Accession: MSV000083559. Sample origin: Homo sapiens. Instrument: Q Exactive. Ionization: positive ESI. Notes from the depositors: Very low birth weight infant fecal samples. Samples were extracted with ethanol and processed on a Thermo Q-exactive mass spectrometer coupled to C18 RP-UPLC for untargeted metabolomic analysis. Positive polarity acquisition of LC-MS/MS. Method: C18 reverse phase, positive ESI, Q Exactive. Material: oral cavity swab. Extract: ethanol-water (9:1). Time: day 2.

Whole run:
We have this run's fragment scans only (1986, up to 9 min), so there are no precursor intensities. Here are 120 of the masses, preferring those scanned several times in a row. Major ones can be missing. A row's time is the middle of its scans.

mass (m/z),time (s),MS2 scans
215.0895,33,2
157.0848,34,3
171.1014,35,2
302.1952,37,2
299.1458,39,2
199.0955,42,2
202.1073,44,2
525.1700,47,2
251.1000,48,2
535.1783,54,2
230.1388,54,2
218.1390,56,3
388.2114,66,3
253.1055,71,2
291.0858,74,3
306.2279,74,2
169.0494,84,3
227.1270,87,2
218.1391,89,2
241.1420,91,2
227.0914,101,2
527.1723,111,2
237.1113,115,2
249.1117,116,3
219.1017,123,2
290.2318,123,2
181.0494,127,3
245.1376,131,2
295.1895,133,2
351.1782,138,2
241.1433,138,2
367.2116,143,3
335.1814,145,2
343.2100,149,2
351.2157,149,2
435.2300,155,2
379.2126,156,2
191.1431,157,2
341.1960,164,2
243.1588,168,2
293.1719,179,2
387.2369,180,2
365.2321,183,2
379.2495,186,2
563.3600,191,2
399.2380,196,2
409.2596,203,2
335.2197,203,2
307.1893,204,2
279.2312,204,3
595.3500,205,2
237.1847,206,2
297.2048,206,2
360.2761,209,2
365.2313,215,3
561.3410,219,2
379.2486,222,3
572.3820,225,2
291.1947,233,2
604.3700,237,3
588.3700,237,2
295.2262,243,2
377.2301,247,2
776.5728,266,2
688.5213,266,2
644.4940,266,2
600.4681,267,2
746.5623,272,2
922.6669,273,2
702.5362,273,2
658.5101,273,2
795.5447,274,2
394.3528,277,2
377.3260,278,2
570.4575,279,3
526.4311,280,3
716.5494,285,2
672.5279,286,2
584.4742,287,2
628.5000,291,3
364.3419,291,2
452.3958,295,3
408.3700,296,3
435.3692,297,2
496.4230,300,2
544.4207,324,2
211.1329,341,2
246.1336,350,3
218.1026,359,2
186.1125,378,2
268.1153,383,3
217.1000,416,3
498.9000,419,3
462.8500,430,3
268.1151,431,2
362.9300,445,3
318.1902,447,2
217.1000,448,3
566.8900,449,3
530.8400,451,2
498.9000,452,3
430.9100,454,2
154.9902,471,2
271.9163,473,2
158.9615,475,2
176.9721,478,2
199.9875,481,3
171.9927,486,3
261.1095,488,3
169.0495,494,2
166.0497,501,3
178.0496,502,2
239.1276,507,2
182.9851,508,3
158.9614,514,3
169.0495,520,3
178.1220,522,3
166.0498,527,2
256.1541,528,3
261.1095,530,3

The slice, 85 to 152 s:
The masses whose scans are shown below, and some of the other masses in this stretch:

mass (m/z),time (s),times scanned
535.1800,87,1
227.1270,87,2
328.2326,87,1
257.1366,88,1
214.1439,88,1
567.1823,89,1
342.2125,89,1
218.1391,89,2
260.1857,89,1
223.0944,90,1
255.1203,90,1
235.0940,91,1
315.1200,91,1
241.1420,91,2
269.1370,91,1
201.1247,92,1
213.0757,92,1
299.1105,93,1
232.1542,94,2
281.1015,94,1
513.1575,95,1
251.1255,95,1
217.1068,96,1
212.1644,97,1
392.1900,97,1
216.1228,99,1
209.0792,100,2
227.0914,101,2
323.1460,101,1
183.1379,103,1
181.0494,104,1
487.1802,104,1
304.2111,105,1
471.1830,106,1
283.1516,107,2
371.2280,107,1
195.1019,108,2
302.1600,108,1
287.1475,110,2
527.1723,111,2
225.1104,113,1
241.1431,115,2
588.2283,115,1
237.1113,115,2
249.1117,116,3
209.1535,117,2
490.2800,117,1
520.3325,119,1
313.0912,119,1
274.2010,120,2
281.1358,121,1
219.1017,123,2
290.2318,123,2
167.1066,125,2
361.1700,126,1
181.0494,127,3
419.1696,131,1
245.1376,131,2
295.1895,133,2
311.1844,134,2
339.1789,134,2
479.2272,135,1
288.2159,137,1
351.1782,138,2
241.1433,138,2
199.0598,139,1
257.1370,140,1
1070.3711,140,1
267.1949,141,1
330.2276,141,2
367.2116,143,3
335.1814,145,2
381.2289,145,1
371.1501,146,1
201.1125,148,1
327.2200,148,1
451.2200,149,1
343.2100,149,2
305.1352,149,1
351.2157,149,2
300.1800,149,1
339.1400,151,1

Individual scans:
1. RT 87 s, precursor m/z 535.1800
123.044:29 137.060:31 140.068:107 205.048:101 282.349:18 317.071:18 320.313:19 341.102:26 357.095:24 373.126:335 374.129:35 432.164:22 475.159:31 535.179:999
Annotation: Tentative composition C24H32NaO12+. This scan alone may not settle the call. Confidence 0.90.
Assigned peaks: 123.044 C7H7O2+; 137.060 C8H9O2+; 205.048 C9H10NaO4+; 317.071 C9H17O12+; 357.095 C17H18NaO7+ (loss of C7H14O5); 373.126 C18H22NaO7+ (loss of C6H10O5); 475.159 C22H28NaO10+ (loss of C2H4O2); 535.179 C24H32NaO12+ precursor

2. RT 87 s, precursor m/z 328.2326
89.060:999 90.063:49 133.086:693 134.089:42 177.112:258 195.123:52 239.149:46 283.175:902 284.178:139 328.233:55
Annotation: [M+NH4]+ of C14H30O7; best candidate, uncertain: CCOCCOCCOCCOCCOCCOCCO. Confidence 0.63.
Possible structures for C14H30O7 [M+NH4]+ (probability): 63% CCOCCOCCOCCOCCOCCOCCO; 37% not listed
Assigned peaks: 89.060 C4H9O2+; 133.086 C6H13O3+; 177.112 C8H17O4+; 195.123 C8H19O5+ (loss of C6H15NO2); 239.149 C10H23O6+ (loss of C4H11NO); 283.175 C12H27O7+ (loss of C2H7N); 328.233 C14H34NO7+ precursor

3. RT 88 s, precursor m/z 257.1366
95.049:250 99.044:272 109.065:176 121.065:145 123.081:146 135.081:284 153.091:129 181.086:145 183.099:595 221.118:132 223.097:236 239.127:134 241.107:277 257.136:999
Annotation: Mass differences fit H2O to 239.127.

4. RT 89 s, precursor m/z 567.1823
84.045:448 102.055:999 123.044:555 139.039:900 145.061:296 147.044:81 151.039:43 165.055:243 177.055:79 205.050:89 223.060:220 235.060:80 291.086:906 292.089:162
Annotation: Fragments with one fitting formula: 102.055 C4H8NO2+, 84.045 C4H6NO+. Often a marker: 84.045 (glutamate or glutamine fragment); isomers are possible. Formula candidates: C25H31N2O13+ 0.20.

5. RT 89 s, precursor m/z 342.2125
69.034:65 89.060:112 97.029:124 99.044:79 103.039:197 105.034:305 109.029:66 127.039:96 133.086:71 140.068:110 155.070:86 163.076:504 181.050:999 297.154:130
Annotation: Tentative composition C14H32NO8+. Confidence 0.67.
Assigned peaks: 69.034 C4H5O+; 89.060 C4H9O2+; 97.029 C5H5O2+; 99.044 C5H7O2+; 103.039 C4H7O3+; 105.034 C7H5O+; 109.029 C6H5O2+; 127.039 C6H7O3+; 133.086 C6H13O3+; 155.070 C8H11O3+; 163.076 C10H11O2+; 181.050 C9H9O4+; 297.154 C12H25O8+ (loss of C2H7N)

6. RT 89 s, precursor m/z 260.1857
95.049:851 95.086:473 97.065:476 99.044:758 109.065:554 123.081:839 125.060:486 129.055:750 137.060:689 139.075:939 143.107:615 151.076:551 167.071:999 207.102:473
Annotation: Likely formula C13H22O4 ([M+NH4]+, ion C13H26NO4+). This scan alone may not settle the call. Confidence 0.71.
Assigned peaks: 95.049 C6H7O+; 95.086 C7H11+ (loss of C6H15NO4); 97.065 C6H9O+ (loss of C7H17NO3); 99.044 C5H7O2+ (loss of C8H19NO2); 109.065 C7H9O+; 125.060 C7H9O2+; 129.055 C6H9O3+ (loss of C7H17NO); 137.060 C8H9O2+; 139.075 C8H11O2+; 143.107 C8H15O2+ (loss of C5H11NO2)

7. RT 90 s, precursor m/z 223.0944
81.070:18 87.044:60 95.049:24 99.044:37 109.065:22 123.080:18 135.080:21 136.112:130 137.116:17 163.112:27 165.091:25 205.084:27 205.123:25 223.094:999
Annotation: Tentative composition C10H16NaO4+. Confidence 0.58.
Assigned peaks: 81.070 C6H9+ (loss of C4H7NaO4); 87.044 C4H7O2+ (loss of C6H9NaO2); 95.049 C6H7O+ (loss of C4H9NaO3); 99.044 C5H7O2+ (loss of C5H9NaO2); 109.065 C7H9O+ (loss of C3H7NaO3); 165.091 C10H13O2+; 205.084 C10H14NaO3+ (loss of H2O); 223.094 C10H16NaO4+ precursor

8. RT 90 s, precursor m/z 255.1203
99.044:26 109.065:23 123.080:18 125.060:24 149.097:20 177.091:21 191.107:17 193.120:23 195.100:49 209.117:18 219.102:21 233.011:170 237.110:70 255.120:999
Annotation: Likely formula C11H20O5 ([M+Na]+, ion C11H20NaO5+). Confidence 0.82.
Assigned peaks: 99.044 C5H7O2+ (loss of C6H13NaO3); 109.065 C7H9O+; 125.060 C7H9O2+; 149.097 C10H13O+; 177.091 C11H13O2+; 193.120 C10H18NaO2+ (loss of CH2O3); 195.100 C9H16NaO3+ (loss of C2H4O2); 237.110 C11H18NaO4+ (loss of H2O); 255.120 C11H20NaO5+ precursor

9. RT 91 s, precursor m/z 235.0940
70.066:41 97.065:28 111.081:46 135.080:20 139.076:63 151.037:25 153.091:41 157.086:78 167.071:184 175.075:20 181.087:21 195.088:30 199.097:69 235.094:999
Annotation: Fragments with one fitting formula: 70.066 C4H8N+. Often a marker: 70.066 (proline immonium); isomers are possible.

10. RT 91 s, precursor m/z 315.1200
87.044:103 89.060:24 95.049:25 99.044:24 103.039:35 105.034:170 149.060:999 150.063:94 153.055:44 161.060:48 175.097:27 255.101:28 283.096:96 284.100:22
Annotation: Fragments with one fitting formula: 87.044 C4H7O2+.

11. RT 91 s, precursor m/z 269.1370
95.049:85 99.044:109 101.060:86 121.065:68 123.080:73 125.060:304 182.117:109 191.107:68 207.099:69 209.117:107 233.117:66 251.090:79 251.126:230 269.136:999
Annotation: Mass differences fit H2O to 251.126, 2 H2O to 233.117, C2H4O2 to 209.117.

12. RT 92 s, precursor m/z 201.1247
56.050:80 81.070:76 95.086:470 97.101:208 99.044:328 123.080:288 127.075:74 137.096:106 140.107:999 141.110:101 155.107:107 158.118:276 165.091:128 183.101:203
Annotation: Tentative composition C9H17N2O3+. This scan alone may not settle the call. Confidence 0.82.
Assigned peaks: 56.050 C3H6N+ (loss of C6H11NO3); 81.070 C6H9+ (loss of C3H8N2O3); 95.086 C7H11+ (loss of C2H6N2O3); 97.101 C7H13+ (loss of C2H4N2O3); 99.044 C5H7O2+ (loss of C4H10N2O); 127.075 C7H11O2+ (loss of C2H6N2O); 140.107 C8H14NO+ (loss of CH3NO2); 158.118 C8H16NO2+ (loss of HNCO)

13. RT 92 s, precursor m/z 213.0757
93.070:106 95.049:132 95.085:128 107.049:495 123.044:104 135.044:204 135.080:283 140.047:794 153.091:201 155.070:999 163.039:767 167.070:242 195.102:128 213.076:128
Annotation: [M+H]+ of C10H12O5; best candidate, uncertain: Danielone, COc1cc(C(=O)CO)cc(OC)c1O. Confidence 0.65.
Possible structures for C10H12O5 [M+H]+ (probability): 65% Danielone, COc1cc(C(=O)CO)cc(OC)c1O; 35% not listed
Assigned peaks: 93.070 C7H9+ (loss of C3H4O5); 95.049 C6H7O+ (loss of C4H6O4); 95.085 C7H11+ (loss of C3H2O5); 107.049 C7H7O+ (loss of C3H6O4); 123.044 C7H7O2+ (loss of C3H6O3); 135.044 C8H7O2+ (loss of C2H6O3); 140.047 C7H8O3+•; 155.070 C8H11O3+ (loss of C2H2O2); 163.039 C9H7O3+; 167.070 C9H11O3+ (loss of CH2O2); 213.076 C10H13O5+ precursor

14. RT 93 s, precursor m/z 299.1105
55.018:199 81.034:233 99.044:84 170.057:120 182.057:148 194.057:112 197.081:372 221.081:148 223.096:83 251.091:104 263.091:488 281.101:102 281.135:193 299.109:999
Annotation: Mass differences fit H2O to 281.101. Formula candidates: C14H19O7+ 0.62. If right, neutral C14H18O7, [M+H]+. Under C14H19O7+: fragments: 281.101 C14H17O6+, 263.091 C14H15O5+, 251.091 C13H15O5+, 223.096 C12H15O4+, 221.081 C12H13O4+, 197.081 C10H13O4+, 99.044 C5H7O2+, 81.034 C5H5O+, 55.018 C3H3O+.

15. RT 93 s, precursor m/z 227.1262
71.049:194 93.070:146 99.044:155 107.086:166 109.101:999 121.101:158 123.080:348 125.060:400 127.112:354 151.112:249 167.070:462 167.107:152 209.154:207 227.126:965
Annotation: Formula candidates: C12H19O4+ 0.80. Under C12H19O4+: assigned ions: 167.107 C10H15O2+, 167.070 C9H11O3+, 151.112 C10H15O+, 127.112 C8H15O+, 125.060 C7H9O2+, 109.101 C8H13+, 107.086 C8H11+, 99.044 C5H7O2+, 93.070 C7H9+, 71.049 C4H7O+. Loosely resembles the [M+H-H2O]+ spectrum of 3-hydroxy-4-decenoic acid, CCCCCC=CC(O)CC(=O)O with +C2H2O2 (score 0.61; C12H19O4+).

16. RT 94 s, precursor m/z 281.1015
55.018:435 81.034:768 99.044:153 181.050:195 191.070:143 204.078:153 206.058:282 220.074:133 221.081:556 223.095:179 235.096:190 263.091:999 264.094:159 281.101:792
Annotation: Tentative composition C12H18NaO6+. This ion alone may not settle the call. Confidence 0.71.
Assigned peaks: 55.018 C3H3O+; 81.034 C5H5O+; 99.044 C5H7O2+ (loss of C7H11NaO4); 181.050 C9H9O4+; 191.070 C11H11O3+; 204.078 C12H12O3+•; 221.081 C12H13O4+; 281.101 C12H18NaO6+ precursor

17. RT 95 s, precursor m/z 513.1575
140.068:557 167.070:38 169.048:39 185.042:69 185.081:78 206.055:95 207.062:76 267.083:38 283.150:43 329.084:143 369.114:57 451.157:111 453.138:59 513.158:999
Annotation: Likely formula C21H30O13 ([M+Na]+, ion C21H30NaO13+). Confidence 0.94.
Possible structures for C21H30O13 [M+Na]+ (probability): 15% COc1cc(CO)cc(OC)c1OC1OC(COC(=O)CC(C)(O)CC(=O)O)C(O)C(O)C1O (in silico); 6% COc1cc(OC2OC(COC(=O)CC(C)(O)CC(=O)O)C(O)C(O)C2O)cc(OC)c1OC (in silico); 79% not listed
Assigned peaks: 167.070 C9H11O3+; 169.048 C6H10NaO4+; 185.042 C6H10NaO5+; 185.081 C9H13O4+; 206.055 C9H11NaO4+•; 207.062 C9H12NaO4+; 267.083 C11H16NaO6+; 283.150 C13H24NaO5+; 329.084 C12H18NaO9+ (loss of C9H12O4); 369.114 C15H22NaO9+ (loss of C6H8O4); 451.157 C20H28NaO10+ (loss of CH2O3); 513.158 C21H30NaO13+ precursor

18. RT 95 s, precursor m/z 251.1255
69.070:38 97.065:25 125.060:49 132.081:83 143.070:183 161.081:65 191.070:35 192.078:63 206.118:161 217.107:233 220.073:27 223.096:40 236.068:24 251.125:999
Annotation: Tentative composition C12H20NaO4+.

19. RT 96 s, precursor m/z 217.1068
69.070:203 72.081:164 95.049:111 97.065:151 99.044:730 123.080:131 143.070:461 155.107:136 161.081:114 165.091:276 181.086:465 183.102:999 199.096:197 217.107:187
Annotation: Likely formula C10H16O5 ([M+H]+, ion C10H17O5+). Confidence 0.81.
Assigned peaks: 69.070 C5H9+ (loss of C5H8O5); 95.049 C6H7O+ (loss of C4H10O4); 97.065 C6H9O+ (loss of C4H8O4); 99.044 C5H7O2+ (loss of C5H10O3); 143.070 C7H11O3+ (loss of C3H6O2); 155.107 C9H15O2+ (loss of CH2O3); 161.081 C7H13O4+ (loss of C3H4O); 181.086 C10H13O3+ (loss of 2 H2O); 199.096 C10H15O4+ (loss of H2O); 217.107 C10H17O5+ precursor

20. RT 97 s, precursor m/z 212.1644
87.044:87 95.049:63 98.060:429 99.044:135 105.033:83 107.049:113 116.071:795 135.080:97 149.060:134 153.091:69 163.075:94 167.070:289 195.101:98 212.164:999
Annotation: Likely formula C12H21NO2 ([M+H]+, ion C12H22NO2+). Confidence 0.70.
Assigned peaks: 87.044 C4H7O2+ (loss of C8H15N); 95.049 C6H7O+ (loss of C6H15NO); 98.060 C5H8NO+ (loss of C7H14O); 99.044 C5H7O2+ (loss of C7H15N); 105.033 C7H5O+; 107.049 C7H7O+; 116.071 C5H10NO2+ (loss of C7H12); 153.091 C9H13O2+ (loss of C3H9N); 212.164 C12H22NO2+ precursor

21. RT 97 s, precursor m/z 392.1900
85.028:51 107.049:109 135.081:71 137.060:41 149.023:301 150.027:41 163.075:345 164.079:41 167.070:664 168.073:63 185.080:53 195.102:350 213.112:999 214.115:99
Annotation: Tentatively Dihydrosyringin, COc1cc(CCCO)cc(OC)c1OC1OC(CO)C(O)C(O)C1O or a related isomer (C17H26O9, [M+NH4]+). Confidence 0.62.
Assigned peaks: 85.028 C4H5O2+; 107.049 C7H7O+; 137.060 C8H9O2+; 149.023 C8H5O3+; 163.075 C10H11O2+; 167.070 C9H11O3+; 185.080 C9H13O4+; 195.102 C11H15O3+ (loss of C6H15NO6); 213.112 C11H17O4+ (loss of C6H13NO5)

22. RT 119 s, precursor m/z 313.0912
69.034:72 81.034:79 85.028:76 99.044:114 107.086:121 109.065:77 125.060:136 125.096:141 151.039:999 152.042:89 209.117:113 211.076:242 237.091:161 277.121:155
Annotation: Tentative composition C14H17O8+. Confidence 0.79.
Assigned peaks: 69.034 C4H5O+; 81.034 C5H5O+; 85.028 C4H5O2+; 99.044 C5H7O2+; 107.086 C8H11+; 109.065 C7H9O+; 125.060 C7H9O2+ (loss of C7H8O6); 151.039 C8H7O3+ (loss of C6H10O5)

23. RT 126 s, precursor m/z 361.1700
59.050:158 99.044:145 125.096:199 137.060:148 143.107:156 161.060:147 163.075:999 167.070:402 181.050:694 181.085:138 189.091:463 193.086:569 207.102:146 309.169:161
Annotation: Fragments with one fitting formula: 59.050 C3H7O+. Formula candidates: C17H29O6S+ 0.08.

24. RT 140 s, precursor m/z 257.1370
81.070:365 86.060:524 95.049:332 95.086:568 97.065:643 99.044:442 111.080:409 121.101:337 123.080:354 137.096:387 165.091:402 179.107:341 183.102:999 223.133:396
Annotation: Tentative composition C13H21O5+. Confidence 0.65.
Assigned peaks: 81.070 C6H9+ (loss of C7H12O5); 95.049 C6H7O+ (loss of C7H14O4); 95.086 C7H11+ (loss of C6H10O5); 97.065 C6H9O+ (loss of C7H12O4); 99.044 C5H7O2+ (loss of C8H14O3); 111.080 C7H11O+ (loss of C6H10O4); 137.096 C9H13O+ (loss of C4H8O4); 165.091 C10H13O2+ (loss of C3H8O3); 179.107 C11H15O2+ (loss of C2H6O3); 183.102 C10H15O3+ (loss of C3H6O2)

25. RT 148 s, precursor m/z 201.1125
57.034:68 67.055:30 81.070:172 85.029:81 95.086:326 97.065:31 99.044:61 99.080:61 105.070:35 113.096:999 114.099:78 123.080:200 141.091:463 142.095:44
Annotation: Likely formula C10H16O4 ([M+H]+, ion C10H17O4+). Confidence 0.87.
Assigned peaks: 57.034 C3H5O+ (loss of C7H12O3); 81.070 C6H9+ (loss of C4H8O4); 85.029 C4H5O2+ (loss of C6H12O2); 95.086 C7H11+ (loss of C3H6O4); 99.044 C5H7O2+ (loss of C5H10O2); 99.080 C6H11O+ (loss of C4H6O3); 113.096 C7H13O+ (loss of C3H4O3); 141.091 C8H13O2+ (loss of C2H4O2)

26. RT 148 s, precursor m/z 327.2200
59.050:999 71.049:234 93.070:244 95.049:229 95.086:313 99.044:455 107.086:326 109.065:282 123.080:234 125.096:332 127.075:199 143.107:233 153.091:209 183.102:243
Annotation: Fragments with one fitting formula: 107.086 C8H11+, 95.086 C7H11+, 93.070 C7H9+, 59.050 C3H7O+.

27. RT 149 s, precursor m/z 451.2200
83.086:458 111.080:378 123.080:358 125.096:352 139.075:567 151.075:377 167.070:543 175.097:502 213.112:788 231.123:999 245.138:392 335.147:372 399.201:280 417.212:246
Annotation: Fragments with one fitting formula: 83.086 C6H11+. Formula candidates: C20H35O11+ 0.19.

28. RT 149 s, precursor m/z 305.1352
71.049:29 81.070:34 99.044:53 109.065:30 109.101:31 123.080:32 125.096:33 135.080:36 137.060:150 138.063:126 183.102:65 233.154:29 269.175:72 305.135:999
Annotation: Tentative composition C15H22NaO5+. Confidence 0.87.
Possible structures for C15H22O5 [M+Na]+ (probability): 16% Octyl gallate, CCCCCCCCOC(=O)c1cc(O)c(O)c(O)c1; 84% not listed
Assigned peaks: 71.049 C4H7O+; 81.070 C6H9+; 99.044 C5H7O2+; 109.065 C7H9O+ (loss of C8H13NaO4); 109.101 C8H13+ (loss of C7H9NaO5); 137.060 C8H9O2+ (loss of C7H13NaO3); 183.102 C10H15O3+ (loss of C5H7NaO2); 305.135 C15H22NaO5+ precursor

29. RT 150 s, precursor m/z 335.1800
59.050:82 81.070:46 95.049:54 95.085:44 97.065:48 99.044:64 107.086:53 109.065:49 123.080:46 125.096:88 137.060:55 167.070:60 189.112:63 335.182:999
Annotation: Likely formula C17H28O5 ([M+Na]+, ion C17H28NaO5+). Confidence 0.76.
Assigned peaks: 59.050 C3H7O+; 81.070 C6H9+; 95.049 C6H7O+; 95.085 C7H11+; 97.065 C6H9O+; 99.044 C5H7O2+; 107.086 C8H11+; 109.065 C7H9O+; 137.060 C8H9O2+ (loss of C9H19NaO3); 167.070 C9H11O3+ (loss of C8H17NaO2); 189.112 C9H17O4+ (loss of C8H11NaO); 335.182 C17H28NaO5+ precursor

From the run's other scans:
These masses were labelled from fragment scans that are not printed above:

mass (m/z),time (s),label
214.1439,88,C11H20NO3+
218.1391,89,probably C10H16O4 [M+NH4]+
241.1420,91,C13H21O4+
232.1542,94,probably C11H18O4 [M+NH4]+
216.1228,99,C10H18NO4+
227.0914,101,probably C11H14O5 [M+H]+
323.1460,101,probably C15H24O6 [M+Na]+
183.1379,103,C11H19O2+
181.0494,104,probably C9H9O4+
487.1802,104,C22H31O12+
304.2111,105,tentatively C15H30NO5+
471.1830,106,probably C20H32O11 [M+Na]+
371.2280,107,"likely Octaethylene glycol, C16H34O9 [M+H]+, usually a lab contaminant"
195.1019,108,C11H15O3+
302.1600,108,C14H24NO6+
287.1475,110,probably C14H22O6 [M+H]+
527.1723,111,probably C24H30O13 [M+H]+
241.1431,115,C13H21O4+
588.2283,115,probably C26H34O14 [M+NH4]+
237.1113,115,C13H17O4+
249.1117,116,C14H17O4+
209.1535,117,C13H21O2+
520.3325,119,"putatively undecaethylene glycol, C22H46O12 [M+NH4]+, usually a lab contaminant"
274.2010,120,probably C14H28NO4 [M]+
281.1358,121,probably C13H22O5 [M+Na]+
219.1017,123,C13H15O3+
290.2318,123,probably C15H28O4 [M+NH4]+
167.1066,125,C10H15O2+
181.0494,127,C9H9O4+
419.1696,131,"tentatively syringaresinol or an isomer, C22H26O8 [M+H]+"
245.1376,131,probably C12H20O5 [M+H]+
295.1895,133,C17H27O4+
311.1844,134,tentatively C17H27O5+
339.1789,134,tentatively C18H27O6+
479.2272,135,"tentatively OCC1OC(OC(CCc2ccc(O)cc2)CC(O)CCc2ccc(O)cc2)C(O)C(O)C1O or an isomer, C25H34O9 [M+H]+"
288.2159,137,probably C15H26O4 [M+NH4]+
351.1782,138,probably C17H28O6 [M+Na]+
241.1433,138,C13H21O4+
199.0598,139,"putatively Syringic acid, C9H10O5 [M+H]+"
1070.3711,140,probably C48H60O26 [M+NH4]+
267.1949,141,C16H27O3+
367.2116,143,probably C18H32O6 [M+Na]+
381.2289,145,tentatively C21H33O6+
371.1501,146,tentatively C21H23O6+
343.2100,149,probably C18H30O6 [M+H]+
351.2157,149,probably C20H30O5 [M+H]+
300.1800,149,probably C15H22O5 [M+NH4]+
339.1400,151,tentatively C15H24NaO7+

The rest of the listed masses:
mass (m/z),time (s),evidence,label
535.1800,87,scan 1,tentatively C24H32NaO12+
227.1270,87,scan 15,unlabelled
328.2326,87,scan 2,"tentatively CCOCCOCCOCCOCCOCCOCCO, C14H30O7 [M+NH4]+, usually a lab contaminant"
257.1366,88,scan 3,unlabelled
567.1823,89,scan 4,unlabelled
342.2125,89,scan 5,tentatively C14H32NO8+
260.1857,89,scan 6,probably C13H22O4 [M+NH4]+
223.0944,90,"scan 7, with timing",probably [M+Na]+ of the molecule that gives 218.1391 (C10H16O4)
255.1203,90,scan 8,probably C11H20O5 [M+Na]+
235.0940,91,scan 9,unlabelled
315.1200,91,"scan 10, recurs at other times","unlabelled (perhaps background, or a peak's tail)"
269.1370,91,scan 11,unlabelled
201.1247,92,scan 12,tentatively C9H17N2O3+
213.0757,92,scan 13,"tentatively Danielone, C10H12O5 [M+H]+"
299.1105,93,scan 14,unlabelled
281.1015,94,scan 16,tentatively C12H18NaO6+
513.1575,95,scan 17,probably C21H30O13 [M+Na]+
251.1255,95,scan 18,tentatively C12H20NaO4+
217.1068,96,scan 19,probably C10H16O5 [M+H]+
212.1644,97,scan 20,probably C12H21NO2 [M+H]+
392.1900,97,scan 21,"tentatively Dihydrosyringin or an isomer, C17H26O9 [M+NH4]+"
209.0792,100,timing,probably [M+H-H2O]+ of the molecule that gives 227.0914 (C11H14O5)
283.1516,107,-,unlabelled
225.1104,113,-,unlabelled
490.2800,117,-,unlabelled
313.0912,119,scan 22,tentatively C14H17O8+
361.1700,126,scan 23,unlabelled
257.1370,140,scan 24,tentatively C13H21O5+
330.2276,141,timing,probably [M+NH4]+ of the molecule that gives 335.1814 (C17H28O5)
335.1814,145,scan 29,probably C17H28O5 [M+Na]+
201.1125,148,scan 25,probably C10H16O4 [M+H]+
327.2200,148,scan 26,unlabelled
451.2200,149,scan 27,unlabelled
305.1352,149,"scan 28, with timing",probably [M+Na]+ of the molecule that gives 300.1800 (C15H22O5)

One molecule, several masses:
- At 89 s, 2 masses probably come from one molecule, C10H16O4: 218.1391 [M+NH4]+ and 223.0944 [M+Na]+.
- At 101 s, 2 masses probably come from one molecule, C11H14O5: 227.0914 [M+H]+ and 209.0792 [M+H-H2O]+.
- At 145 s, 2 masses probably come from one molecule, C17H28O5: 335.1814 [M+Na]+ and 330.2276 [M+NH4]+.
- At 149 s, 2 masses probably come from one molecule, C15H22O5: 300.1800 [M+NH4]+ and 305.1352 [M+Na]+.